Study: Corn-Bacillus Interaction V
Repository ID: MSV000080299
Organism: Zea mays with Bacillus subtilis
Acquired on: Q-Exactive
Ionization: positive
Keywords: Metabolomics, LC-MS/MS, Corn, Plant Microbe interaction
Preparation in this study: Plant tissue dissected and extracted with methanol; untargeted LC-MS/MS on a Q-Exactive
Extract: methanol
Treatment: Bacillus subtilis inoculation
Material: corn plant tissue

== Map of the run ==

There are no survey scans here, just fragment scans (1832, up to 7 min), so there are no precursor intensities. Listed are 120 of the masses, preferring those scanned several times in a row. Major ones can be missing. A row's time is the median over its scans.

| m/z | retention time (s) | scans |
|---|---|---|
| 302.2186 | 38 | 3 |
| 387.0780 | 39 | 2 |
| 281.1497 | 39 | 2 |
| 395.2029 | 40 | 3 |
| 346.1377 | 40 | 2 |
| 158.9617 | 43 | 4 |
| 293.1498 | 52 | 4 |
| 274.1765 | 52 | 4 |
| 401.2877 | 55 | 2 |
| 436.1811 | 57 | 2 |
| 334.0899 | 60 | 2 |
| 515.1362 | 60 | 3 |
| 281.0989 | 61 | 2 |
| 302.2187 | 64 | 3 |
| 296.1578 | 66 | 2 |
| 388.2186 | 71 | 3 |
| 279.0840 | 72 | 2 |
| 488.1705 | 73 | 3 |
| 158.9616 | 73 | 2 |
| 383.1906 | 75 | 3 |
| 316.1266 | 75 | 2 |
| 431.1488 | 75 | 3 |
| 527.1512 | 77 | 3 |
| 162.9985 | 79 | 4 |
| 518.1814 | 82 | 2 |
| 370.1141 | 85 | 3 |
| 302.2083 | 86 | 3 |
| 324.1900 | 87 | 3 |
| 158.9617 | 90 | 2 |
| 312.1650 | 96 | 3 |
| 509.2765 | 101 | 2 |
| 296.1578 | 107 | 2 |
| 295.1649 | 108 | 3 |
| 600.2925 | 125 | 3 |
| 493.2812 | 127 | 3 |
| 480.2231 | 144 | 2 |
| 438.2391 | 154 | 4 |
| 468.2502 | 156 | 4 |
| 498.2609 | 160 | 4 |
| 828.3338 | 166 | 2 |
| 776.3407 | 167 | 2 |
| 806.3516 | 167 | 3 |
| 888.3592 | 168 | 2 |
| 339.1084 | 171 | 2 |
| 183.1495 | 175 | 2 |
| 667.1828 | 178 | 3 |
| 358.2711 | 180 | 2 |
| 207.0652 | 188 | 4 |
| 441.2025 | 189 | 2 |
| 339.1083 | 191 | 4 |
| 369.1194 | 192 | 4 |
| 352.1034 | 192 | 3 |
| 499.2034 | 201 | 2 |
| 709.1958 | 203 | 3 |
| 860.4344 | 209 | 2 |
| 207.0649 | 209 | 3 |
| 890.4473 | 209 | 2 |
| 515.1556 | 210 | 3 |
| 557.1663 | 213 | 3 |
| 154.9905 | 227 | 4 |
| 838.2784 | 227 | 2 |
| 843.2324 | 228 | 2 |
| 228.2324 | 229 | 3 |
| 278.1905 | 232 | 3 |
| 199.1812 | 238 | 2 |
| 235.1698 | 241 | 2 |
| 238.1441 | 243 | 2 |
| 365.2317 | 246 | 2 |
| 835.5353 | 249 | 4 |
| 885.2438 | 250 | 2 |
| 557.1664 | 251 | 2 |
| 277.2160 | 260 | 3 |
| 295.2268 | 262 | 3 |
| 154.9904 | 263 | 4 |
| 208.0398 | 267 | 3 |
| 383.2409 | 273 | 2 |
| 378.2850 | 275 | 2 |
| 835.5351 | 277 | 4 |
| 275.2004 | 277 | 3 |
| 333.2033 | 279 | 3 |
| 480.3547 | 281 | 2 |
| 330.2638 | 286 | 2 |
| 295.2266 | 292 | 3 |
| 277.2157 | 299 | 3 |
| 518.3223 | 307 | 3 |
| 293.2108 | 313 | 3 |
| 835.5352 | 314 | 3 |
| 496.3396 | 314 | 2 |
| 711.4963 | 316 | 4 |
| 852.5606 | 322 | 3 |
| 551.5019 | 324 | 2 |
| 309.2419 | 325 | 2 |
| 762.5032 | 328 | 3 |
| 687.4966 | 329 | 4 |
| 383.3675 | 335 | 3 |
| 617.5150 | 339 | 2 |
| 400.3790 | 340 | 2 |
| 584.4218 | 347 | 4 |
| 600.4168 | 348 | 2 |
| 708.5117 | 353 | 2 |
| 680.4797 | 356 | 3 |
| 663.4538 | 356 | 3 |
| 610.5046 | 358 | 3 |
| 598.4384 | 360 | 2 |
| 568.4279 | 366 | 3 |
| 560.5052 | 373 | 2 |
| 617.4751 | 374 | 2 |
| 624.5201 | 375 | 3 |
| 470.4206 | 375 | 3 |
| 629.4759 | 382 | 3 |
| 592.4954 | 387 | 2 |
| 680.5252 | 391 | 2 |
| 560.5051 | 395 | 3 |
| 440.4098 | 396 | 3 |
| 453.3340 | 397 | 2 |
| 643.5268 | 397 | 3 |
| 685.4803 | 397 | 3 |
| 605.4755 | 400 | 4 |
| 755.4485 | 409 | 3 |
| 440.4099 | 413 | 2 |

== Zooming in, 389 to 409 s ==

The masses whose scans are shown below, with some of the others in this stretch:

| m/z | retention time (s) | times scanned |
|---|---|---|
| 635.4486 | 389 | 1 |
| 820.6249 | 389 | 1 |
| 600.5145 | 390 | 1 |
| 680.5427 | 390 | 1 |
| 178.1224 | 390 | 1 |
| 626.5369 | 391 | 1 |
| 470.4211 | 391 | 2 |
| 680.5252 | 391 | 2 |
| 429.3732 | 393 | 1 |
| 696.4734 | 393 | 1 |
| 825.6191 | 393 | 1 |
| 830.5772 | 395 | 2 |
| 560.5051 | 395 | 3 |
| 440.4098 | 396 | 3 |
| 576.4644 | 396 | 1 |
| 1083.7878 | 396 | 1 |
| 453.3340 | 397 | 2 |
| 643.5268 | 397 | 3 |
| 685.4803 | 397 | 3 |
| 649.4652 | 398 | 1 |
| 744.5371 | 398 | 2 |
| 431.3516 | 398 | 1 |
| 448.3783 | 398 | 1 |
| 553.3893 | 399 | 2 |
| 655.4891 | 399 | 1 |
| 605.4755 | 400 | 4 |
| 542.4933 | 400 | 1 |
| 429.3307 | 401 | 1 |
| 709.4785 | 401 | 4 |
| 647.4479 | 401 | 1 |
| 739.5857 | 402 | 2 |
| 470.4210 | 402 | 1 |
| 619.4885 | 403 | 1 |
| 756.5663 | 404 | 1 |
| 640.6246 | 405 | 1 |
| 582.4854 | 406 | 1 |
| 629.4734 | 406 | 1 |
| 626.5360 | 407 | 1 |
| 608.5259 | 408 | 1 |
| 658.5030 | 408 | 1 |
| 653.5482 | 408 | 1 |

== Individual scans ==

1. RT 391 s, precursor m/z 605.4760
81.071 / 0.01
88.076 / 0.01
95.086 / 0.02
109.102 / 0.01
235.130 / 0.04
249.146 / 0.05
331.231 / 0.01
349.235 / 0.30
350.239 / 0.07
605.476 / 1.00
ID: Best ion formula, uncertain: C35H66NaO6+. (p = 0.62).
Peaks:
- 605.476 C35H66NaO6+ (precursor)
- 349.235 C19H34NaO4+
- 249.146 C13H22NaO3+
- 235.130 C12H20NaO3+
- 109.102 C8H13+
- 95.086 C7H11+
- 81.071 C6H9+

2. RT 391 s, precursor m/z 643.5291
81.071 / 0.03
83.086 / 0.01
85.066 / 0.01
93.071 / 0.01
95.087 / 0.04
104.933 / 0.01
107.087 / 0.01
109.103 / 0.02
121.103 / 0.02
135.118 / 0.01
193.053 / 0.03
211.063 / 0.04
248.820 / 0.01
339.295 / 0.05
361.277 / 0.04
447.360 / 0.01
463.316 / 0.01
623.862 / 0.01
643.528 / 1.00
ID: Best ion formula, uncertain: C41H71O5+.

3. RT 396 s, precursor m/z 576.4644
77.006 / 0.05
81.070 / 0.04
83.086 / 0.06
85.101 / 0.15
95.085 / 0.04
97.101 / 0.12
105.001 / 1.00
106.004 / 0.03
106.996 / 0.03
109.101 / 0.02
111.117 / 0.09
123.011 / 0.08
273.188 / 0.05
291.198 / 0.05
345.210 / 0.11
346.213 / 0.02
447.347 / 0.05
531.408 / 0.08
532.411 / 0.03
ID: C32H66NO5S+; most likely C32H62O5S as [M+NH4]+. No structure assigned. (p = 0.81).
Possible structures for C32H62O5S [M+NH4]+ (probability):
- CCCCCCCCCCCCCCOC(=O)CCS(=O)CCC(=O)OCCCCCCCCCCCC (in silico) (19%)
- none of these (81%)
Peaks:
- 531.408 C30H59O5S+
- 291.198 C15H31O3S+
- 273.188 C15H29O2S+
- 123.011 C3H7O3S+
- 111.117 C8H15+
- 105.001 C3H5O2S+
- 97.101 C7H13+
- 95.085 C7H11+
- 85.101 C6H13+
- 83.086 C6H11+
- 81.070 C6H9+
- 77.006 C2H5OS+

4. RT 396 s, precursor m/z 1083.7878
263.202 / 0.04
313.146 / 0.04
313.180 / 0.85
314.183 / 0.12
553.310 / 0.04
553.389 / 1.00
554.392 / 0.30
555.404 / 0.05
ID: Ion formula C60H116NaO10S2+; adduct and structure open. This ion alone may not settle the call. Much of the strong signal is not assigned to this ion.

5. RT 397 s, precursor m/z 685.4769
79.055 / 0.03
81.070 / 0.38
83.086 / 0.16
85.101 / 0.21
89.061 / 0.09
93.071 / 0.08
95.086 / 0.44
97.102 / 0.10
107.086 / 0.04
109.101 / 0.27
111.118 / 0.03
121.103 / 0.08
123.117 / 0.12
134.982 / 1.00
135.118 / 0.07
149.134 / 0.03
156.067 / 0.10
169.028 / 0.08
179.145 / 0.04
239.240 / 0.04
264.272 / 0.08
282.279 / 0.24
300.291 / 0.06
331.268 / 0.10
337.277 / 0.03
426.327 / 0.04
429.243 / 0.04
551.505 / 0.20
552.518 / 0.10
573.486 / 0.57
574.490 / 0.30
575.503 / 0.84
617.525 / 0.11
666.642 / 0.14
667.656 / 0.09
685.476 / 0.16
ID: C36H71NaO8P+; most likely C36H71O8P as [M+Na]+. No structure assigned. (p = 0.80).
Peaks:
- 685.476 C36H71NaO8P+ (precursor)
- 575.503 C35H68NaO4+
- 573.486 C35H66NaO4+
- 134.982 CH5NaO4P+
- 123.117 C9H15+
- 109.101 C8H13+
- 107.086 C8H11+
- 97.102 C7H13+
- 95.086 C7H11+
- 93.071 C7H9+
- 85.101 C6H13+
- 83.086 C6H11+
- 81.070 C6H9+

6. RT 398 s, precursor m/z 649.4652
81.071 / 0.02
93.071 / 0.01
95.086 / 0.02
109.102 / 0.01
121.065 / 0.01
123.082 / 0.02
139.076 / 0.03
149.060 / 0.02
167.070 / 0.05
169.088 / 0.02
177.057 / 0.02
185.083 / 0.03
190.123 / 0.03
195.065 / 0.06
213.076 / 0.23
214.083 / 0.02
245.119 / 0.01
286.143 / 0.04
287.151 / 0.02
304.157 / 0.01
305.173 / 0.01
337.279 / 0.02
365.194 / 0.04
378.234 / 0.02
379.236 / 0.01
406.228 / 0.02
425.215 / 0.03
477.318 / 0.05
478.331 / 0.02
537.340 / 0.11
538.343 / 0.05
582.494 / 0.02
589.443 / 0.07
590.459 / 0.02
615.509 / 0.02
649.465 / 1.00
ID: C36H66NaO8+; most likely C36H66O8 as [M+Na]+. No structure assigned. A better scan would help confirm this. (p = 0.87).
Peaks:
- 649.465 C36H66NaO8+ (precursor)
- 589.443 C34H62NaO6+
- 537.340 C28H50NaO8+
- 477.318 C26H46NaO6+
- 425.215 C20H34NaO8+
- 365.194 C18H30NaO6+
- 287.151 C14H23O6+
- 286.143 C14H22O6+•
- 213.076 C10H13O5+
- 195.065 C10H11O4+
- 167.070 C9H11O3+
- 149.060 C9H9O2+
- 139.076 C8H11O2+
- 121.065 C8H9O+
- 95.086 C7H11+
- 81.071 C6H9+

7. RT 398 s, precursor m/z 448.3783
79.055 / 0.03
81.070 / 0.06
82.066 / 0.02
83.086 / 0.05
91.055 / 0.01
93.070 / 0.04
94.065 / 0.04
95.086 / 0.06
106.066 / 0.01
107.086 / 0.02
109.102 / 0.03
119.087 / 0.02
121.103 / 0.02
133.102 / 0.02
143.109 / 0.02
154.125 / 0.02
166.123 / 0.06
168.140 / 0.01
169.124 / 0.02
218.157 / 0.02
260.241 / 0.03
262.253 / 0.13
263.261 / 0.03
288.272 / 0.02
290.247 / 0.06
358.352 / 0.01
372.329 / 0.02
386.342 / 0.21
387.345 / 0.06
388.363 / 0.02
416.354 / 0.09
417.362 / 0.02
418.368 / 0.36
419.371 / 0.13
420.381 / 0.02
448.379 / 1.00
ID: Best ion formula, uncertain: C28H50NO3+. (p = 0.53).
Peaks:
- 448.379 C28H50NO3+ (precursor)
- 420.381 C27H50NO2+
- 418.368 C27H48NO2+
- 416.354 C27H46NO2+
- 386.342 C26H44NO+
- 290.247 C19H32NO+
- 262.253 C18H32N+
- 169.124 C10H17O2+
- 166.123 C10H16NO+
- 133.102 C10H13+
- 109.102 C8H13+
- 107.086 C8H11+
- 95.086 C7H11+
- 94.065 C6H8N+
- 93.070 C7H9+
- 83.086 C6H11+
- 82.066 C5H8N+
- 81.070 C6H9+
- 79.055 C6H7+

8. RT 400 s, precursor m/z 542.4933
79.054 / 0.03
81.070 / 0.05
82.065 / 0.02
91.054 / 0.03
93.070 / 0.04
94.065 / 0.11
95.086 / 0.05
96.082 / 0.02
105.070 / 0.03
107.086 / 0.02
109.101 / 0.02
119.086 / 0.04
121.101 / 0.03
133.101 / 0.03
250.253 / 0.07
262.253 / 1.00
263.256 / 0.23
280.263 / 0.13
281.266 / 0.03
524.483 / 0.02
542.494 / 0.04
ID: A weak lead: Cer 36:4;O2, C36H65NO3, [M+H-H2O]+. (p = 0.62).
Peaks:
- 542.494 C36H64NO2+ (precursor)
- 280.263 C18H34NO+
- 262.253 C18H32N+
- 250.253 C17H32N+
- 95.086 C7H11+
- 94.065 C6H8N+
- 81.070 C6H9+

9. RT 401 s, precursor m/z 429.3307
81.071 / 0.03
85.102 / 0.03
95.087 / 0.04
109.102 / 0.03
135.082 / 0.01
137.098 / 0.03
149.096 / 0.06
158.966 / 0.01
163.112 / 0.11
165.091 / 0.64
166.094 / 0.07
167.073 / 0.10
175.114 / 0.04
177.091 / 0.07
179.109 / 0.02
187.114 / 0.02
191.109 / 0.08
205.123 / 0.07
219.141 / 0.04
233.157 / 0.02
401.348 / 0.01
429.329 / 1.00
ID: Ranked ion formulas (unconfirmed): C23H45N2O5+, score 0.13. By mass alone: 109.102 C8H13+, 95.087 C7H11+, 81.071 C6H9+.

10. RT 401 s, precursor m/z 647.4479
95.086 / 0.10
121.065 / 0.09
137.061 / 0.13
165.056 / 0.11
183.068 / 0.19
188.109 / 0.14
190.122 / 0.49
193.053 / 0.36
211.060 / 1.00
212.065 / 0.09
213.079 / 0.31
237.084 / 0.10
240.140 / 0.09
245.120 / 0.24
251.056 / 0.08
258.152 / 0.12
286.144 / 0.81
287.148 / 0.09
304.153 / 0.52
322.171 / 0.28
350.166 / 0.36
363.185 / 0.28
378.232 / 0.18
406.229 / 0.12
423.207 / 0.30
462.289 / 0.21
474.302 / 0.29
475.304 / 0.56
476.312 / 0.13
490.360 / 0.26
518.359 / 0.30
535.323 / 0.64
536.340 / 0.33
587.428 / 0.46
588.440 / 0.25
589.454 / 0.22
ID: Ion formula C36H64NaO8+; adduct and structure open. A better scan would help confirm this.

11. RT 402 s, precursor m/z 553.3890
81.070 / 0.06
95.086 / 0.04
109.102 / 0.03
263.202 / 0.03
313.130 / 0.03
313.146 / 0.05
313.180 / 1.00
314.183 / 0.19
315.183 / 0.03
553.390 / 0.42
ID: Best ion formula, uncertain: C30H58NaO5S+. (p = 0.71).
Possible structures for C30H58O5S [M+Na]+ (probability):
- Didodecyl 3,3'-sulphinylbispropionate, CCCCCCCCCCCCOC(=O)CC[S+]([O-])CCC(=O)OCCCCCCCCCCCC (37%)
- none of these (63%)
Peaks:
- 553.390 C30H58NaO5S+ (precursor)
- 313.180 C15H30NaO3S+
- 313.146 C14H26NaO4S+
- 81.070 C6H9+

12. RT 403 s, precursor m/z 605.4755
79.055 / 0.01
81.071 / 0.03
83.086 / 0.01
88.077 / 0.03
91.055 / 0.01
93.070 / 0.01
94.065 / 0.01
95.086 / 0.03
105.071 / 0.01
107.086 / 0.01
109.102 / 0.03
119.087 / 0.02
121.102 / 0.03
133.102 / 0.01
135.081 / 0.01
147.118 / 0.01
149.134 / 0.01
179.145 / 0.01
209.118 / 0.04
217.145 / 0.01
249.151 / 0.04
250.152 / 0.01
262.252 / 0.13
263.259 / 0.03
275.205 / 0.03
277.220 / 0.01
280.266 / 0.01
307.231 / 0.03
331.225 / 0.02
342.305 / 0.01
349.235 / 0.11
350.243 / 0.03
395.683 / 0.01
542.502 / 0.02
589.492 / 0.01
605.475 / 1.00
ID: C35H66NaO6+; most likely C35H66O6 as [M+Na]+. No structure assigned. A better scan would help confirm this. (p = 0.76).
Peaks:
- 605.475 C35H66NaO6+ (precursor)
- 349.235 C19H34NaO4+
- 209.118 C12H17O3+
- 147.118 C11H15+
- 135.081 C9H11O+
- 133.102 C10H13+
- 121.102 C9H13+
- 119.087 C9H11+
- 109.102 C8H13+
- 107.086 C8H11+
- 105.071 C8H9+
- 95.086 C7H11+
- 93.070 C7H9+
- 91.055 C7H7+
- 83.086 C6H11+
- 81.071 C6H9+
- 79.055 C6H7+

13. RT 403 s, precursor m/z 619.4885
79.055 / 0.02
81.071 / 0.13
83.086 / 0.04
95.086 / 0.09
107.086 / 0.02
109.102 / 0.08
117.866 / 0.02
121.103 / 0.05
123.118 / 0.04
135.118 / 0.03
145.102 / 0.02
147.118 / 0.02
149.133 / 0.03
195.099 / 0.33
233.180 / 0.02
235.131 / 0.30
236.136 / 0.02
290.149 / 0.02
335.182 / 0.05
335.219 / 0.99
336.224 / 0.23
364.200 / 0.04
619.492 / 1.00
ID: By mass alone: 109.102 C8H13+, 95.086 C7H11+, 81.071 C6H9+.

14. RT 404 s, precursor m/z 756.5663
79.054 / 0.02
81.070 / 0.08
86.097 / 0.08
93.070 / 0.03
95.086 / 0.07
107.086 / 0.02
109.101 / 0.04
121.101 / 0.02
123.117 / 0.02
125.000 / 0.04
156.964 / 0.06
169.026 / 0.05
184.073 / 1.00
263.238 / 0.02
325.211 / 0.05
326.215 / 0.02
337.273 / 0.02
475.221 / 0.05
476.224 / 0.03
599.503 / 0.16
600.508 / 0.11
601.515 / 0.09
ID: By mass alone: 95.086 C7H11+, 86.097 C5H12N+, 81.070 C6H9+.

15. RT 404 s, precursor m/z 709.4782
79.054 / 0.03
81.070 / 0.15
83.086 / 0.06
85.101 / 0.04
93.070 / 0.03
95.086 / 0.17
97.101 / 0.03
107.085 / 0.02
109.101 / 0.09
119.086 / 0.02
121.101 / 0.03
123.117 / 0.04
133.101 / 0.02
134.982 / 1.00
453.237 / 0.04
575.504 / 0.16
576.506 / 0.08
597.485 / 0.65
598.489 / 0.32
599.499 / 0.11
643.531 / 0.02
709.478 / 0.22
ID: C38H71NaO8P+; most likely C38H71O8P as [M+Na]+. No structure assigned. (p = 0.93).
Peaks:
- 709.478 C38H71NaO8P+ (precursor)
- 599.499 C37H68NaO4+
- 453.237 C22H39NaO6P+
- 134.982 CH5NaO4P+
- 123.117 C9H15+
- 109.101 C8H13+
- 95.086 C7H11+
- 85.101 C6H13+
- 83.086 C6H11+
- 81.070 C6H9+

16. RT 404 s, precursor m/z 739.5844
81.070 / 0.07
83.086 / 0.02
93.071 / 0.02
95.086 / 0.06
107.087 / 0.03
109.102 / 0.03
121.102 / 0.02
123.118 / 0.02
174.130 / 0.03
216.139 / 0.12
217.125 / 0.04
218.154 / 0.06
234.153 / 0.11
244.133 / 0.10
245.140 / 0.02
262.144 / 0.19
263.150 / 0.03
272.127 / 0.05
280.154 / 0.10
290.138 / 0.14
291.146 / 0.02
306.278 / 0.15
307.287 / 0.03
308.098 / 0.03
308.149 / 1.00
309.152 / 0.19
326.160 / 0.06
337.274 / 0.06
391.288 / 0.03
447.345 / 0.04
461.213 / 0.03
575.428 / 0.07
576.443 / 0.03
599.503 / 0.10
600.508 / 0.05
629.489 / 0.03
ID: Ranked ion formulas (unconfirmed): C42H79N2O8+, score 0.34. By mass alone: 95.086 C7H11+, 81.070 C6H9+.

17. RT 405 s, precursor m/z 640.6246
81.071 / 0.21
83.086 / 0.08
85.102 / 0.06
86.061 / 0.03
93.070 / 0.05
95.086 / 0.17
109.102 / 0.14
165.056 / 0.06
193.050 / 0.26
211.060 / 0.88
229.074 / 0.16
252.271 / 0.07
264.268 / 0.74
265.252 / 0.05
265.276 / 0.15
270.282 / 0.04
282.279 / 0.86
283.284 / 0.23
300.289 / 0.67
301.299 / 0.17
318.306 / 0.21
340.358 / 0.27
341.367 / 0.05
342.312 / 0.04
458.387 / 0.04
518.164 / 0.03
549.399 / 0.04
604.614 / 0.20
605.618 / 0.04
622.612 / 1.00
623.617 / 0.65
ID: C40H82NO4+; most likely C40H81NO4 as [M+H]+. No structure assigned. (p = 0.98).
Peaks:
- 622.612 C40H80NO3+
- 340.358 C22H46NO+
- 300.289 C18H38NO2+
- 282.279 C18H36NO+
- 265.252 C18H33O+
- 264.268 C18H34N+
- 109.102 C8H13+
- 95.086 C7H11+
- 93.070 C7H9+
- 85.102 C6H13+
- 83.086 C6H11+
- 81.071 C6H9+

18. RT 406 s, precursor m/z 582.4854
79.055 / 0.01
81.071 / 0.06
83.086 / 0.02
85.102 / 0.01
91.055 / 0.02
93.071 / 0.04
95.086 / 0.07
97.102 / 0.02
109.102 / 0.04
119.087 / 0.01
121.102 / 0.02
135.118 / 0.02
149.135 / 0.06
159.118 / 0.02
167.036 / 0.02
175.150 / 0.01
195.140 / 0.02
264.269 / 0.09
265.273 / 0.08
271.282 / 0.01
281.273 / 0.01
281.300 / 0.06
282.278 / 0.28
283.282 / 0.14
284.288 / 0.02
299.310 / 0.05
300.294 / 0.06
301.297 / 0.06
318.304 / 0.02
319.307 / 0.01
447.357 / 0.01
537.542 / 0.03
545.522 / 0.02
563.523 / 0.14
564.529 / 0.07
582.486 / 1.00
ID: Ion formula C36H65NNaO3+; adduct and structure open. This ion alone may not settle the call.

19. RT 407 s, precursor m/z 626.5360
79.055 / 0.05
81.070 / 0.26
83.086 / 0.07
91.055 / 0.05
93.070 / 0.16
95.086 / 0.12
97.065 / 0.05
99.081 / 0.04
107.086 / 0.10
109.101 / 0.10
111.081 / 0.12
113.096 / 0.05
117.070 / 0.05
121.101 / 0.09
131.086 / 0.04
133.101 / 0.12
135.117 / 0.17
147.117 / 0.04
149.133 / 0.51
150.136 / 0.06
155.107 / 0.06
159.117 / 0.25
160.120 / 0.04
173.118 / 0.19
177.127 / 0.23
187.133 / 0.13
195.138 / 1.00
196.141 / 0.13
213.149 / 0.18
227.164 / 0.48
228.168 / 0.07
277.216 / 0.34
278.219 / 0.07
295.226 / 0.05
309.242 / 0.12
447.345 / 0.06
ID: C37H72NO6+; most likely C37H68O6 as [M+NH4]+. No structure assigned. (p = 0.78).
Peaks:
- 309.242 C19H33O3+
- 295.226 C18H31O3+
- 277.216 C18H29O2+
- 227.164 C13H23O3+
- 213.149 C12H21O3+
- 195.138 C12H19O2+
- 187.133 C10H19O3+
- 177.127 C12H17O+
- 173.118 C9H17O3+
- 159.117 C12H15+
- 155.107 C9H15O2+
- 149.133 C11H17+
- 135.117 C10H15+
- 133.101 C10H13+
- 131.086 C10H11+
- 121.101 C9H13+
- 117.070 C9H9+
- 113.096 C7H13O+
- 111.081 C7H11O+
- 109.101 C8H13+
- 107.086 C8H11+
- 99.081 C6H11O+
- 97.065 C6H9O+
- 95.086 C7H11+
- 93.070 C7H9+
- 91.055 C7H7+
- 83.086 C6H11+
- 81.070 C6H9+
- 79.055 C6H7+

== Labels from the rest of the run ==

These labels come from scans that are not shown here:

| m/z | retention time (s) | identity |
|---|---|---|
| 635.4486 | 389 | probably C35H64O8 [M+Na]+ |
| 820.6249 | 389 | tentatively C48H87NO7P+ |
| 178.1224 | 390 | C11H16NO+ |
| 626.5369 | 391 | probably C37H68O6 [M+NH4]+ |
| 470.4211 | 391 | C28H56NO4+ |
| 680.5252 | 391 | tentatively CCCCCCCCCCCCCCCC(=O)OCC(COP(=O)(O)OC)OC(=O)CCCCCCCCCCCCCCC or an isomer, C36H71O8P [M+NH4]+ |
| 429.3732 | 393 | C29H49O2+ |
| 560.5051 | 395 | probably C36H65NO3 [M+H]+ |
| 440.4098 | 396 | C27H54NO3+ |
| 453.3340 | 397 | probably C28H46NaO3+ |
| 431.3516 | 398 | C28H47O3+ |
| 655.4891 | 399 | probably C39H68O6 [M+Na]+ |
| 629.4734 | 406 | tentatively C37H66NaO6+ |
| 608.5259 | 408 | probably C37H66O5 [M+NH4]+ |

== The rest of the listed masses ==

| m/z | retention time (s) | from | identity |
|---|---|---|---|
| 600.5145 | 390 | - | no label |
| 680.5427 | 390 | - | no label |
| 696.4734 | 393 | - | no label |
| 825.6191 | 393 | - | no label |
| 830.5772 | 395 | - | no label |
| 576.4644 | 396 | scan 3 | probably C32H62O5S [M+NH4]+ |
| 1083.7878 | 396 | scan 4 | probably C60H116NaO10S2+ (the spectrum may be mixed) |
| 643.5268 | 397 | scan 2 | tentatively C41H71O5+ |
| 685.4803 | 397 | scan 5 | probably C36H71O8P [M+Na]+ |
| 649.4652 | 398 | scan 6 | probably C36H66O8 [M+Na]+ |
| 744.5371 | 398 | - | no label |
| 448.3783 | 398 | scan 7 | tentatively C28H50NO3+ |
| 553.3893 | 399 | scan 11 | tentatively C30H58NaO5S+ |
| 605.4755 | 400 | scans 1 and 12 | probably C35H66O6 [M+Na]+ |
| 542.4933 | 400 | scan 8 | tentatively Cer 36:4;O2, C36H65NO3 [M+H-H2O]+ |
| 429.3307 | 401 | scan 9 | no label |
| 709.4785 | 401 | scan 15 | probably C38H71O8P [M+Na]+ |
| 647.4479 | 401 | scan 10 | probably C36H64NaO8+ |
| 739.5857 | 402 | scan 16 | no label |
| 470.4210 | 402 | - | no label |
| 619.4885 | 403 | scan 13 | no label |
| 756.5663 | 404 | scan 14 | no label |
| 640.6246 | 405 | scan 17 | probably C40H81NO4 [M+H]+ |
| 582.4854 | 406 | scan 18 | probably C36H65NNaO3+ |
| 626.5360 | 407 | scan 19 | probably C37H68O6 [M+NH4]+ |
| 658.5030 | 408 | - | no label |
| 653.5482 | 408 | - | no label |